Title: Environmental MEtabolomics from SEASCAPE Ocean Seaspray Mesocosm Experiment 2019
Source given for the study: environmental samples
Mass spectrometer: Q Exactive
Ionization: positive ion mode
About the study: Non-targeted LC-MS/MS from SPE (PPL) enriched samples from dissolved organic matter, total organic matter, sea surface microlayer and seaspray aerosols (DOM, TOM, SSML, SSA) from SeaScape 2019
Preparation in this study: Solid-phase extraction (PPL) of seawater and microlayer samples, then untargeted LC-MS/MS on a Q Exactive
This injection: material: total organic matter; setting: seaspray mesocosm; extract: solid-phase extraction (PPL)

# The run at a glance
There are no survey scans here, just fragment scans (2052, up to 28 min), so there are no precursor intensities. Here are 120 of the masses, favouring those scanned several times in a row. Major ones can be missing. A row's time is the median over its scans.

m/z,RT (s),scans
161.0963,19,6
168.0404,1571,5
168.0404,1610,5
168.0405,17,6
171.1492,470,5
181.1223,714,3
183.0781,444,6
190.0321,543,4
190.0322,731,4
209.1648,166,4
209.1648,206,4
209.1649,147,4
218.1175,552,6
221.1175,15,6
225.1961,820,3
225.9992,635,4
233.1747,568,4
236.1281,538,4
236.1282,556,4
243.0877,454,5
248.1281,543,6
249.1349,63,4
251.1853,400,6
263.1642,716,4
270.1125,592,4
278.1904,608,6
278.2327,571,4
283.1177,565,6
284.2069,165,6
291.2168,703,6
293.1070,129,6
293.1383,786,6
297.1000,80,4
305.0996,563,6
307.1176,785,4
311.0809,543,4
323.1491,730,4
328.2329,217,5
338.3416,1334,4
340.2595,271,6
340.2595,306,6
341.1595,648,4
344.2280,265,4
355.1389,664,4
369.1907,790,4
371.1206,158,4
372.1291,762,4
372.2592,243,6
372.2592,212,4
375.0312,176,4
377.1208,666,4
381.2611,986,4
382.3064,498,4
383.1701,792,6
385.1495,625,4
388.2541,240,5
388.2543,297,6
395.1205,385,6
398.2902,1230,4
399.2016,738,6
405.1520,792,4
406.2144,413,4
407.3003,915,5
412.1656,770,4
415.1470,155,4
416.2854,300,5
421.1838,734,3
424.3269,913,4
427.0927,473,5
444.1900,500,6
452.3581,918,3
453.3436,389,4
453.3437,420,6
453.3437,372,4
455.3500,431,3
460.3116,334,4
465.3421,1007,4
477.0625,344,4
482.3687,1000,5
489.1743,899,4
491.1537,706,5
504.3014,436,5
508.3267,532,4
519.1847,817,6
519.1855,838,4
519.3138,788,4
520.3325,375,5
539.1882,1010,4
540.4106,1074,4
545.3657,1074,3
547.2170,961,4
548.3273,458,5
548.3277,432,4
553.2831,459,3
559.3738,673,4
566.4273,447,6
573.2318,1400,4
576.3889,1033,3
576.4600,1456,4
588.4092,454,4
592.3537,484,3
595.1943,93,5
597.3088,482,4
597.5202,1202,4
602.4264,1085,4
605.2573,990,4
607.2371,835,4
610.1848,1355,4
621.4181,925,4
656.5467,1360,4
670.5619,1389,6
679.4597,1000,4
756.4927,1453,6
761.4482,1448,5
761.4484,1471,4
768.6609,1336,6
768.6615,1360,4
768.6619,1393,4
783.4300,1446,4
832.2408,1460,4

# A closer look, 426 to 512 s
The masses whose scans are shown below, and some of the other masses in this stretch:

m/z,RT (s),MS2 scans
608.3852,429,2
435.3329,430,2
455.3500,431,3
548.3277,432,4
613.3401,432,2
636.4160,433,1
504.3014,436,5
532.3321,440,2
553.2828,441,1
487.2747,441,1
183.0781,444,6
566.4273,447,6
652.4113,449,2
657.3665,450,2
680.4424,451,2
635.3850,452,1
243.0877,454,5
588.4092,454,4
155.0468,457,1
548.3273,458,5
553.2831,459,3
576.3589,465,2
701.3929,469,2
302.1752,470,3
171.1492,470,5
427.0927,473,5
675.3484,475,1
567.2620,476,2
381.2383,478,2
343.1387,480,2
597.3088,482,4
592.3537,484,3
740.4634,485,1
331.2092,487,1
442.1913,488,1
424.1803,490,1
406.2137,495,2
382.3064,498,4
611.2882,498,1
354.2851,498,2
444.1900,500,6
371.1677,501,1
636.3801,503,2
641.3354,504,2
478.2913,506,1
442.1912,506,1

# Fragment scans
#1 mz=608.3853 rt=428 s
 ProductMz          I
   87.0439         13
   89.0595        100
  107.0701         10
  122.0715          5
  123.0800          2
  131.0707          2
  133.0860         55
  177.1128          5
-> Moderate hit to HO-PEG13-OH, OCCOCCOCCOCCOCCOCCOCCOCCOCCOCCOCCOCCOCCO; C26H54O14 as [M+NH4]+. The formula is firmer than the structure.
Peaks: 87.0439: C4H7O2+ | 89.0595: C4H9O2+ | 133.0860: C6H13O3+ | 177.1128: C8H17O4+

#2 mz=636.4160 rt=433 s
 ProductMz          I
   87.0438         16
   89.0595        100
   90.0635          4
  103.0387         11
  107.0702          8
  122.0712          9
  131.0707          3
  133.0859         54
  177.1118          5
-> Ion C28H62NO14+, likely [M+NH4]+ of C28H58O14; structure open. Confidence 0.93. Likely class: Organooxygen compounds.
Ranked candidates for C28H58O14 [M+NH4]+: CCOCCOCCOCCOCCOCCOCCOCCOCCOCCOCCOCCOCCOCCO, p=0.19 | OCCOCCOCCOCCOCCOCCOCCCCOCCOCCOCCOCCOCCOCCO (in silico), p=0.13 | not listed, p=0.68
Peaks: 87.0438: C4H7O2+ | 89.0595: C4H9O2+ | 103.0387: C4H7O3+ | 107.0702: C4H11O3+ | 133.0859: C6H13O3+ | 177.1118: C8H17O4+

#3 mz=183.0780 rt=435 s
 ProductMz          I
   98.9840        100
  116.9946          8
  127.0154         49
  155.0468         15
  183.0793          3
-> C6H15O4P, seen as [M+H]+; assigned to Triethyl phosphate, CCOP(=O)(OCC)OCC. Confidence 0.98. Likely class: Organic phosphoric acids and derivatives.
Ranked candidates for C6H15O4P [M+H]+: Triethyl phosphate, CCOP(=O)(OCC)OCC, p=0.98 | not listed, p=0.02
Peaks: 98.9840: H4O4P+ (loss of C6H12) | 127.0154: C2H8O4P+ (loss of C4H8) | 155.0468: C4H12O4P+ (loss of C2H4) | 183.0793: C6H16O4P+ (precursor)

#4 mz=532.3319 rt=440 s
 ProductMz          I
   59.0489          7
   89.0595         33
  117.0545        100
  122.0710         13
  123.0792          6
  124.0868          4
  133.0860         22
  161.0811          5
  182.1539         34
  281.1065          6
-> Ion formula C23H50NO12+; adduct and structure open. Confidence 0.97. Likely class: Carboxylic acids and derivatives.
Peaks: 59.0489: C3H7O+ | 89.0595: C4H9O2+ | 117.0545: C5H9O3+ | 133.0860: C6H13O3+ | 161.0811: C7H13O4+ | 182.1539: C11H20NO+

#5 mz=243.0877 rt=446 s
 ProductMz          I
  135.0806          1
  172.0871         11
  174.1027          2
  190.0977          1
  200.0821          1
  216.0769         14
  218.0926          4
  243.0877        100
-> Neutral formula C12H10N4O2 ([M+H]+); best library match lumichrome, SMILES c12cc(C)c(C)cc1nc1c(=O)[nH]c(=O)[nH]c1n2. Compound class: Pteridines and derivatives.
Peaks: 172.0871: C10H10N3+ (loss of C2HNO2) | 200.0821: C11H10N3O+ (loss of HNCO) | 216.0769: C11H10N3O2+ (loss of HCN) | 243.0877: C12H11N4O2+ (precursor)

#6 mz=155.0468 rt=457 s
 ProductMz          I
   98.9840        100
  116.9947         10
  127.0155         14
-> Ion formula C4H12O4P+; adduct and structure open. Confidence 1.00. Likely class: Organic phosphoric acids and derivatives. May be an in-source fragment.
Peaks: 98.9840: H4O4P+ (loss of C4H8) | 127.0155: C2H8O4P+ (loss of C2H4)

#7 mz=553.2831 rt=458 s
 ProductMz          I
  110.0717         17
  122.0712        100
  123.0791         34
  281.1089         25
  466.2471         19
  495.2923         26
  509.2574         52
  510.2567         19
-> Ion formula C23H46NaO13+; adduct and structure open. Another ion of the same compound would help confirm this.

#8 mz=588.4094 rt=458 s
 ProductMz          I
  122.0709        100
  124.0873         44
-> [M+Na]+ of C30H55N5O5; best candidate, uncertain: O=C1CCCCCNC(=O)CCCCCNC(=O)CCCCCNC(=O)CCCCCNC(=O)CCCCCN1. Another ion of the same compound would help confirm this. Confidence 0.53.
Peaks: 122.0709: C6H8N3+ | 124.0873: C6H10N3+

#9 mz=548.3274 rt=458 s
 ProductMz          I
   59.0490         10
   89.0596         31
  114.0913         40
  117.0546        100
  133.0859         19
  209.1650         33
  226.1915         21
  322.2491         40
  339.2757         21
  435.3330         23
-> Ion formula C23H50NO13+; adduct and structure open. Confidence 0.93.
Peaks: 59.0490: C3H7O+ | 89.0596: C4H9O2+ | 117.0546: C5H9O3+ | 133.0859: C6H13O3+

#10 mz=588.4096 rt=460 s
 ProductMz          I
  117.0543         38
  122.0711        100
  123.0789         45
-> [M+Na]+ of C30H55N5O5; best candidate, uncertain: O=C1CCCCCNC(=O)CCCCCNC(=O)CCCCCNC(=O)CCCCCNC(=O)CCCCCN1. Another ion of the same compound would help confirm this. Confidence 0.53.
Peaks: 117.0543: C5H9O3+ | 122.0711: C6H8N3+

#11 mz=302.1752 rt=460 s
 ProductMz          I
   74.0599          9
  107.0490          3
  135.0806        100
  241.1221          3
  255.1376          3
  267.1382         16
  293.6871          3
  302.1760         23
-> Ion formula C18H24NO3+; adduct and structure open. Confidence 1.00. Likely class: Benzene and substituted derivatives.
Peaks: 74.0599: C3H8NO+ | 135.0806: C9H11O+ | 267.1382: C18H19O2+ (loss of H2O + NH3) | 302.1760: C18H24NO3+ (precursor)

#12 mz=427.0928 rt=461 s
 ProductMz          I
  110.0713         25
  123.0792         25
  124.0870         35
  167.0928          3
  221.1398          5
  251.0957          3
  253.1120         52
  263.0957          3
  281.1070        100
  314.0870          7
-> Low-mass fragments fit 124.0870 C6H10N3+, 110.0713 C5H8N3+. Possible markers: 110.0713 (histidine immonium). Ranked ion formulas (unconfirmed): C16H19N4O8S+ 0.10.

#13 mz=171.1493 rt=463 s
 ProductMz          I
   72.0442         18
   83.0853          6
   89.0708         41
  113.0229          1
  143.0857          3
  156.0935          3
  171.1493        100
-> Ion C9H19N2O+, likely [M+H]+ of C9H18N2O; structure open. Confidence 0.89.
Ranked candidates for C9H18N2O [M+H]+: 3-Cyclohexyl-1,1-dimethylurea, CN(C)C(=O)NC1CCCCC1, p=0.28 | not listed, p=0.72
Peaks: 72.0442: C3H6NO+ (loss of C6H13N) | 83.0853: C6H11+ (loss of C3H8N2O) | 89.0708: C3H9N2O+ (loss of C6H10) | 171.1493: C9H19N2O+ (precursor)

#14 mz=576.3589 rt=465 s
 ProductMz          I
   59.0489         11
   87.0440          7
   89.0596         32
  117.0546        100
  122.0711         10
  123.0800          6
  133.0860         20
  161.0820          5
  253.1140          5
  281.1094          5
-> Ion C25H54NO13+, likely [M+NH4]+ of C25H50O13; structure open. Confidence 0.96. Likely class: Carboxylic acids and derivatives.
Ranked candidates for C25H50O13 [M+NH4]+: CCOCCOCCOCCOCCOCCOCCOCCOCCOCCOCCOCC(=O)OC, p=0.29 | CCOC(=O)CCOCCOCCOCCOCCOCCOCCOCCOCCOCCOCCO, p=0.06 | not listed, p=0.65
Peaks: 59.0489: C3H7O+ | 87.0440: C4H7O2+ | 89.0596: C4H9O2+ | 117.0546: C5H9O3+ | 123.0800: C8H11O+ | 133.0860: C6H13O3+

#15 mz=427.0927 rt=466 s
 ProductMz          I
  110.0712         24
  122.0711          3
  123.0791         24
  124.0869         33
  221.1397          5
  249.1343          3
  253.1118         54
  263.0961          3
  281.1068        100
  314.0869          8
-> Low-mass fragments fit 124.0869 C6H10N3+, 110.0712 C5H8N3+. Possible markers: 110.0712 (histidine immonium).

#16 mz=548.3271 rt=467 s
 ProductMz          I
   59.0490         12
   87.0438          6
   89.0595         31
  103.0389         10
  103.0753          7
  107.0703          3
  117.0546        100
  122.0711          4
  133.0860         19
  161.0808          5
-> [M+NH4]+ of C23H46O13, probably COC(=O)COCCOCCOCCOCCOCCOCCOCCOCCOCCOCCO. Confidence 0.71. Likely class: Carboxylic acids and derivatives.
Ranked candidates for C23H46O13 [M+NH4]+: COC(=O)COCCOCCOCCOCCOCCOCCOCCOCCOCCOCCO, p=0.71 | O=C(O)CCOCCOCCOCCOCCOCCOCCOCCOCCOCCOCCO, p=0.04 | not listed, p=0.25
Peaks: 59.0490: C3H7O+ | 87.0438: C4H7O2+ | 89.0595: C4H9O2+ (piece *CCOCCO) | 103.0389: C4H7O3+ | 103.0753: C5H11O2+ | 117.0546: C5H9O3+ | 133.0860: C6H13O3+ (piece *CCOCCOCCO) | 161.0808: C7H13O4+

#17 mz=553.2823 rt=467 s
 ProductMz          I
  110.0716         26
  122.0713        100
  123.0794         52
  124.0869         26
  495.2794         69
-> Comes out with scan 16, and the two masses fit one molecule, C23H46O13, as [M+NH4]+ there and [M+Na]+ here. The ion is then C23H46NaO13+.

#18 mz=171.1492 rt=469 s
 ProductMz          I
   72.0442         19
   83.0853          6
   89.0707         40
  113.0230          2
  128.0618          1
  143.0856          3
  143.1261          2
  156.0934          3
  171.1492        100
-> Ion C9H19N2O+, likely [M+H]+ of C9H18N2O; structure open. Confidence 0.89.
Ranked candidates for C9H18N2O [M+H]+: 3-Cyclohexyl-1,1-dimethylurea, CN(C)C(=O)NC1CCCCC1, p=0.28 | not listed, p=0.72
Peaks: 72.0442: C3H6NO+ (loss of C6H13N) | 83.0853: C6H11+ (loss of C3H8N2O) | 89.0707: C3H9N2O+ (loss of C6H10) | 171.1492: C9H19N2O+ (precursor)

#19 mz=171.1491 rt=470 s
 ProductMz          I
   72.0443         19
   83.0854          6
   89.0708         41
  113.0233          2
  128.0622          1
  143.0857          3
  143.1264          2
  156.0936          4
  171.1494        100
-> Ion C9H19N2O+, likely [M+H]+ of C9H18N2O; structure open. Confidence 0.88.
Ranked candidates for C9H18N2O [M+H]+: 3-Cyclohexyl-1,1-dimethylurea, CN(C)C(=O)NC1CCCCC1, p=0.27 | not listed, p=0.73
Peaks: 72.0443: C3H6NO+ (loss of C6H13N) | 83.0854: C6H11+ (loss of C3H8N2O) | 89.0708: C3H9N2O+ (loss of C6H10) | 171.1494: C9H19N2O+ (precursor)

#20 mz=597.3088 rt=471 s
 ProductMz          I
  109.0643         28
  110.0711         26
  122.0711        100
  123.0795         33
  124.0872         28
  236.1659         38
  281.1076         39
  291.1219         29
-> [M+Na]+ of C25H50O14; best candidate, uncertain: COC(=O)COCCOCCOCCOCCOCCOCCOCCOCCOCCOCCOCCO. Confidence 0.68. Likely class: Carboxylic acids and derivatives. Another ion of the same compound would help confirm this.
Peaks: 109.0643: C7H9O+ | 123.0795: C8H11O+ | 291.1219: C16H19O5+

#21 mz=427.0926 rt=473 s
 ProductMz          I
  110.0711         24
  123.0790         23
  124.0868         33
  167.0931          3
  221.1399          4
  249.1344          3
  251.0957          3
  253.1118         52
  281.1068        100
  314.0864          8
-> Low-mass fragments fit 124.0868 C6H10N3+, 110.0711 C5H8N3+. Possible markers: 110.0711 (histidine immonium). Ranked ion formulas (unconfirmed): C16H19N4O8S+ 0.14.

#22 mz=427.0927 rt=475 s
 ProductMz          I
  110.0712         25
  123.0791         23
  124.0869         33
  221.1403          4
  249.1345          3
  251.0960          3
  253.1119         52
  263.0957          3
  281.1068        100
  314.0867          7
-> Low-mass fragments fit 124.0869 C6H10N3+, 110.0712 C5H8N3+. Possible markers: 110.0712 (histidine immonium). Ranked ion formulas (unconfirmed): C16H19N4O8S+ 0.13.

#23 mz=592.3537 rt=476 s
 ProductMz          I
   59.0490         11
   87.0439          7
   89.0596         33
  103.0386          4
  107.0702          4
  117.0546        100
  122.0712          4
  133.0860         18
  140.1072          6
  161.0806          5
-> Comes out with scan 20, and the two masses fit one molecule, C25H50O14, as [M+Na]+ there and [M+NH4]+ here. [M+NH4]+ of C25H50O14, probably COC(=O)COCCOCCOCCOCCOCCOCCOCCOCCOCCOCCOCCO. Confidence 0.72. Likely class: Carboxylic acids and derivatives.
Ranked candidates for C25H50O14 [M+NH4]+: COC(=O)COCCOCCOCCOCCOCCOCCOCCOCCOCCOCCOCCO, p=0.72 | not listed, p=0.28
Peaks: 59.0490: C3H7O+ | 87.0439: C4H7O2+ | 89.0596: C4H9O2+ (piece *CCOCCO) | 117.0546: C5H9O3+ | 133.0860: C6H13O3+ (piece *CCOCCOCCO) | 161.0806: C7H13O4+

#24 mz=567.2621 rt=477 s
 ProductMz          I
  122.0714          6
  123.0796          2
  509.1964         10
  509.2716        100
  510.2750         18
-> Ion formula C23H44NaO14+; adduct and structure open. Another ion of the same compound would help confirm this.

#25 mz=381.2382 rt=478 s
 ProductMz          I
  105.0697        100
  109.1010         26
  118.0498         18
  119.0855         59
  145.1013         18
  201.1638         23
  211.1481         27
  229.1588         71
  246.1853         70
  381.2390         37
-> Ion C20H33N2O5+; neutral C20H32N2O5, RDBE 6; structure open.
Peaks: 105.0697: C8H9+ | 109.1010: C8H13+ | 118.0498: C4H8NO3+ | 119.0855: C9H11+ | 145.1013: C11H13+ | 201.1638: C15H21+ | 229.1588: C16H21O+ | 246.1853: C16H24NO+ | 381.2390: C20H33N2O5+ (precursor)

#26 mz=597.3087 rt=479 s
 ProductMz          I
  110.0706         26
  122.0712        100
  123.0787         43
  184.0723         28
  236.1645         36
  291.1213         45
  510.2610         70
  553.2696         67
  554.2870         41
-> Comes out with scan 23, and together they fit one molecule, C25H50O14, as [M+NH4]+ there and [M+Na]+ here. That would make the ion C25H50NaO14+.

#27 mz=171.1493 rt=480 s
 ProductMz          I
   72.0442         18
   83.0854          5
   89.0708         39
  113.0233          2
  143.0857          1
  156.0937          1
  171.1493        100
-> Ion C9H19N2O+, likely [M+H]+ of C9H18N2O; structure open. Confidence 0.90.
Ranked candidates for C9H18N2O [M+H]+: 3-Cyclohexyl-1,1-dimethylurea, CN(C)C(=O)NC1CCCCC1, p=0.28 | not listed, p=0.72
Peaks: 72.0442: C3H6NO+ (loss of C6H13N) | 83.0854: C6H11+ (loss of C3H8N2O) | 89.0708: C3H9N2O+ (loss of C6H10) | 171.1493: C9H19N2O+ (precursor)

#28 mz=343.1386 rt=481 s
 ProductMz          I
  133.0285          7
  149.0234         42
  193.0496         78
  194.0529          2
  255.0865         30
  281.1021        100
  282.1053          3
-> Ion C16H23O8+, likely [M+H]+ of C16H22O8; structure open. Confidence 1.00. Likely class: Benzene and substituted derivatives.
Ranked candidates for C16H22O8 [M+H]+: bis[2-(2-hydroxyethoxy)ethyl] benzene-1,3-dicarboxylate, O=C(OCCOCCO)c1cccc(C(=O)OCCOCCO)c1, p=0.11 | bis[2-(2-hydroxyethoxy)ethyl] benzene-1,4-dicarboxylate, O=C(OCCOCCO)c1ccc(C(=O)OCCOCCO)cc1, p=0.10 | not listed, p=0.79
Peaks: 133.0285: C8H5O2+ | 149.0234: C8H5O3+ | 193.0496: C10H9O4+ | 255.0865: C12H15O6+ (loss of C4H8O2) | 281.1021: C14H17O6+ (loss of C2H6O2)

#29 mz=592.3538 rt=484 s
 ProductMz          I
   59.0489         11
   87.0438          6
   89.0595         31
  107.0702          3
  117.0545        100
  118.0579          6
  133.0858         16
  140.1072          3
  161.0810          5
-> This mass peaks at the same time as that of scan 20, and together they fit one molecule, C25H50O14, as [M+Na]+ there and [M+NH4]+ here. [M+NH4]+ of C25H50O14, probably COC(=O)COCCOCCOCCOCCOCCOCCOCCOCCOCCOCCOCCO. Confidence 0.73. Likely class: Carboxylic acids and derivatives.
Ranked candidates for C25H50O14 [M+NH4]+: COC(=O)COCCOCCOCCOCCOCCOCCOCCOCCOCCOCCOCCO, p=0.73 | not listed, p=0.27
Peaks: 59.0489: C3H7O+ | 87.0438: C4H7O2+ | 89.0595: C4H9O2+ (piece *CCOCCO) | 117.0545: C5H9O3+ | 133.0858: C6H13O3+ (piece *CCOCCOCCO) | 161.0810: C7H13O4+

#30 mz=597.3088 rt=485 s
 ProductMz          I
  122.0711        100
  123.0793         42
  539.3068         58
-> Appears at about the same time as scan 23, and together they fit one molecule, C25H50O14, as [M+NH4]+ there and [M+Na]+ here. [M+Na]+ of C25H50O14; best candidate, uncertain: COC(=O)COCCOCCOCCOCCOCCOCCOCCOCCOCCOCCOCCO. Confidence 0.69. Likely class: Carboxylic acids and derivatives. Another ion of the same compound would help confirm this.
Peaks: 539.3068: C25H47O12+

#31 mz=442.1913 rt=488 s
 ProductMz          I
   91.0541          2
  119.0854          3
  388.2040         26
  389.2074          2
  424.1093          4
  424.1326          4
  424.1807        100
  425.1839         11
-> Precursor loses H2O to 424.1807. Ranked ion formulas (unconfirmed): C23H34Cl2NO3+ 0.18.

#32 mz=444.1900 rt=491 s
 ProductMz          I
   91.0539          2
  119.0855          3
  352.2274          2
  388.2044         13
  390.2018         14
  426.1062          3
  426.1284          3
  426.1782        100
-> Ranked ion formulas (unconfirmed): C16H37ClNNaO7P+ 0.46.

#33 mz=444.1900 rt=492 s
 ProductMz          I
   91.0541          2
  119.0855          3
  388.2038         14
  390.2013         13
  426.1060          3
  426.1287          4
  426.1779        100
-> Ranked ion formulas (unconfirmed): C16H37ClNNaO7P+ 0.47.

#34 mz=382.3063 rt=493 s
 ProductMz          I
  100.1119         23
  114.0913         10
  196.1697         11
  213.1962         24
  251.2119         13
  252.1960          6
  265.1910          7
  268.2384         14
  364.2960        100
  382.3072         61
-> Ion C21H40N3O3+, likely [M+H]+ of C21H39N3O3; structure open. Confidence 0.93. Likely class: Lactams.
Ranked candidates for C21H39N3O3 [M+H]+: O=C1CCCCCCCC(=O)NCCCCCC(=O)NCCCCCCN1 (in silico), p=0.21 | not listed, p=0.79
Peaks: 100.1119: C6H14N+ | 114.0913: C6H12NO+ | 196.1697: C12H22NO+ | 213.1962: C12H25N2O+ | 251.2119: C15H27N2O+ | 252.1960: C15H26NO2+ | 265.1910: C15H25N2O2+ | 268.2384: C15H30N3O+ | 364.2960: C21H38N3O2+ (loss of H2O) | 382.3072: C21H40N3O3+ (precursor)

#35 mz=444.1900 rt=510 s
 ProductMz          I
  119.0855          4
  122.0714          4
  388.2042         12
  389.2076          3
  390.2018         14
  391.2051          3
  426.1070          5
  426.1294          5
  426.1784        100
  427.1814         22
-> Precursor loses H2O to 426.1784. Ranked ion formulas (unconfirmed): C19H31N3O7P+ 0.08.

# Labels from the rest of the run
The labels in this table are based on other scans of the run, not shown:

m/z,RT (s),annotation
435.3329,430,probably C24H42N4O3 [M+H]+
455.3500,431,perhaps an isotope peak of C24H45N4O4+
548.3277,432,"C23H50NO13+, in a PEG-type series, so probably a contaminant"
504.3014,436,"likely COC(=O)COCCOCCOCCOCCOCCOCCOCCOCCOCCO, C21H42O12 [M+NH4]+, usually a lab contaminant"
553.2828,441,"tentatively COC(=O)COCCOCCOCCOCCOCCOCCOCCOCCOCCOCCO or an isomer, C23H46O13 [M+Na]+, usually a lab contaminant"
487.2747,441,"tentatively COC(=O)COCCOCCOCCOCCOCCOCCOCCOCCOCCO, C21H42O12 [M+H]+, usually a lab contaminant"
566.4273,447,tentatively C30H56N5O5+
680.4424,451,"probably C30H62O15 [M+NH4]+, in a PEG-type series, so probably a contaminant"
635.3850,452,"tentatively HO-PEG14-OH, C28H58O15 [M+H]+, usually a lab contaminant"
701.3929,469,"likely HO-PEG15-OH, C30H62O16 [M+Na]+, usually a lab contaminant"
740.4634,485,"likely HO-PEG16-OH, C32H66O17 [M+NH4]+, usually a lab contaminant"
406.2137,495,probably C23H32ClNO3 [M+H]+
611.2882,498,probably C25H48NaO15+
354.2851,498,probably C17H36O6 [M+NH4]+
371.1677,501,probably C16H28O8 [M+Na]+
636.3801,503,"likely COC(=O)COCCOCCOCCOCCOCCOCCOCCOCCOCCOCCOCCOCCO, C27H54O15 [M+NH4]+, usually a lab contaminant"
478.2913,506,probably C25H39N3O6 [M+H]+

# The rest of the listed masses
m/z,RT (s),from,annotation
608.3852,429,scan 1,"tentatively HO-PEG13-OH or an isomer, C26H54O14 [M+NH4]+, usually a lab contaminant"
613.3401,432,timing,"probably [M+Na]+ of the molecule that gives 608.3852 (tentatively HO-PEG13-OH or an isomer), usually a lab contaminant"
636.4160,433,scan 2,"probably C28H58O14 [M+NH4]+, in a PEG-type series, so probably a contaminant"
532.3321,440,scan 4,"C23H50NO12+, in a PEG-type series, so probably a contaminant"
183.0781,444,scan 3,"Triethyl phosphate, C6H15O4P [M+H]+, usually a lab contaminant"
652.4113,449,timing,"probably [M+NH4]+ of the molecule that gives 635.3850 (tentatively HO-PEG14-OH), usually a lab contaminant"
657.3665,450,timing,"probably [M+Na]+ of the molecule that gives 635.3850 (tentatively HO-PEG14-OH), usually a lab contaminant"
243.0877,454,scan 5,"putatively lumichrome, C12H10N4O2 [M+H]+"
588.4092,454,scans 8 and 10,"tentatively O=C1CCCCCNC(=O)CCCCCNC(=O)CCCCCNC(=O)CCCCCNC(=O)CCCCCN1, C30H55N5O5 [M+Na]+, usually a lab contaminant"
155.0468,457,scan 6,C4H12O4P+
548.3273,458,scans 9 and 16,"likely COC(=O)COCCOCCOCCOCCOCCOCCOCCOCCOCCOCCO, C23H46O13 [M+NH4]+, usually a lab contaminant"
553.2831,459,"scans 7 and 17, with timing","probably [M+Na]+ of the molecule that gives 548.3273 (likely COC(=O)COCCOCCOCCOCCOCCOCCOCCOCCOCCOCCO), usually a lab contaminant"
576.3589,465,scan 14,"probably C25H50O13 [M+NH4]+, in a PEG-type series, so probably a contaminant"
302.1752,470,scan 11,C18H24NO3+
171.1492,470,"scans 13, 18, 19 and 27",probably C9H18N2O [M+H]+
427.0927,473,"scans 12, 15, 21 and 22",unassigned
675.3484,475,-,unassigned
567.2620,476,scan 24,probably C23H44NaO14+
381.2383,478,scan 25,C20H33N2O5+
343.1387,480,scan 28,probably C16H22O8 [M+H]+
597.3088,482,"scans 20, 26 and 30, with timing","probably [M+Na]+ of the molecule that gives 592.3537 (likely COC(=O)COCCOCCOCCOCCOCCOCCOCCOCCOCCOCCOCCO), usually a lab contaminant"
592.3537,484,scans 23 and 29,"likely COC(=O)COCCOCCOCCOCCOCCOCCOCCOCCOCCOCCOCCO, C25H50O14 [M+NH4]+, usually a lab contaminant"
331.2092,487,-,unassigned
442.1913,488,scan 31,unassigned
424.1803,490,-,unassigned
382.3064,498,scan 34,probably C21H39N3O3 [M+H]+
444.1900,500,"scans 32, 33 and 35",unassigned
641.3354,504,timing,"probably [M+Na]+ of the molecule that gives 636.3801 (C27H54O15), usually a lab contaminant"
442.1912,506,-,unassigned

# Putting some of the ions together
- At 429 s, 2 masses probably come from one molecule, tentatively HO-PEG13-OH or an isomer (C26H54O14), usually a lab contaminant: 608.3852 [M+NH4]+ and 613.3401 [M+Na]+.
- At 452 s, 3 masses probably come from one molecule, tentatively HO-PEG14-OH (C28H58O15), usually a lab contaminant: 635.3850 [M+H]+, 657.3665 [M+Na]+ and 652.4113 [M+NH4]+.
- At 458 s, 2 masses probably come from one molecule, likely COC(=O)COCCOCCOCCOCCOCCOCCOCCOCCOCCOCCO (C23H46O13), usually a lab contaminant: 548.3273 [M+NH4]+ and 553.2831 [M+Na]+.
- At 484 s, 2 masses probably come from one molecule, likely COC(=O)COCCOCCOCCOCCOCCOCCOCCOCCOCCOCCOCCO (C25H50O14), usually a lab contaminant: 592.3537 [M+NH4]+ and 597.3088 [M+Na]+.
- At 503 s, 2 masses probably come from one molecule, likely COC(=O)COCCOCCOCCOCCOCCOCCOCCOCCOCCOCCOCCOCCO (C27H54O15), usually a lab contaminant: 636.3801 [M+NH4]+ and 641.3354 [M+Na]+.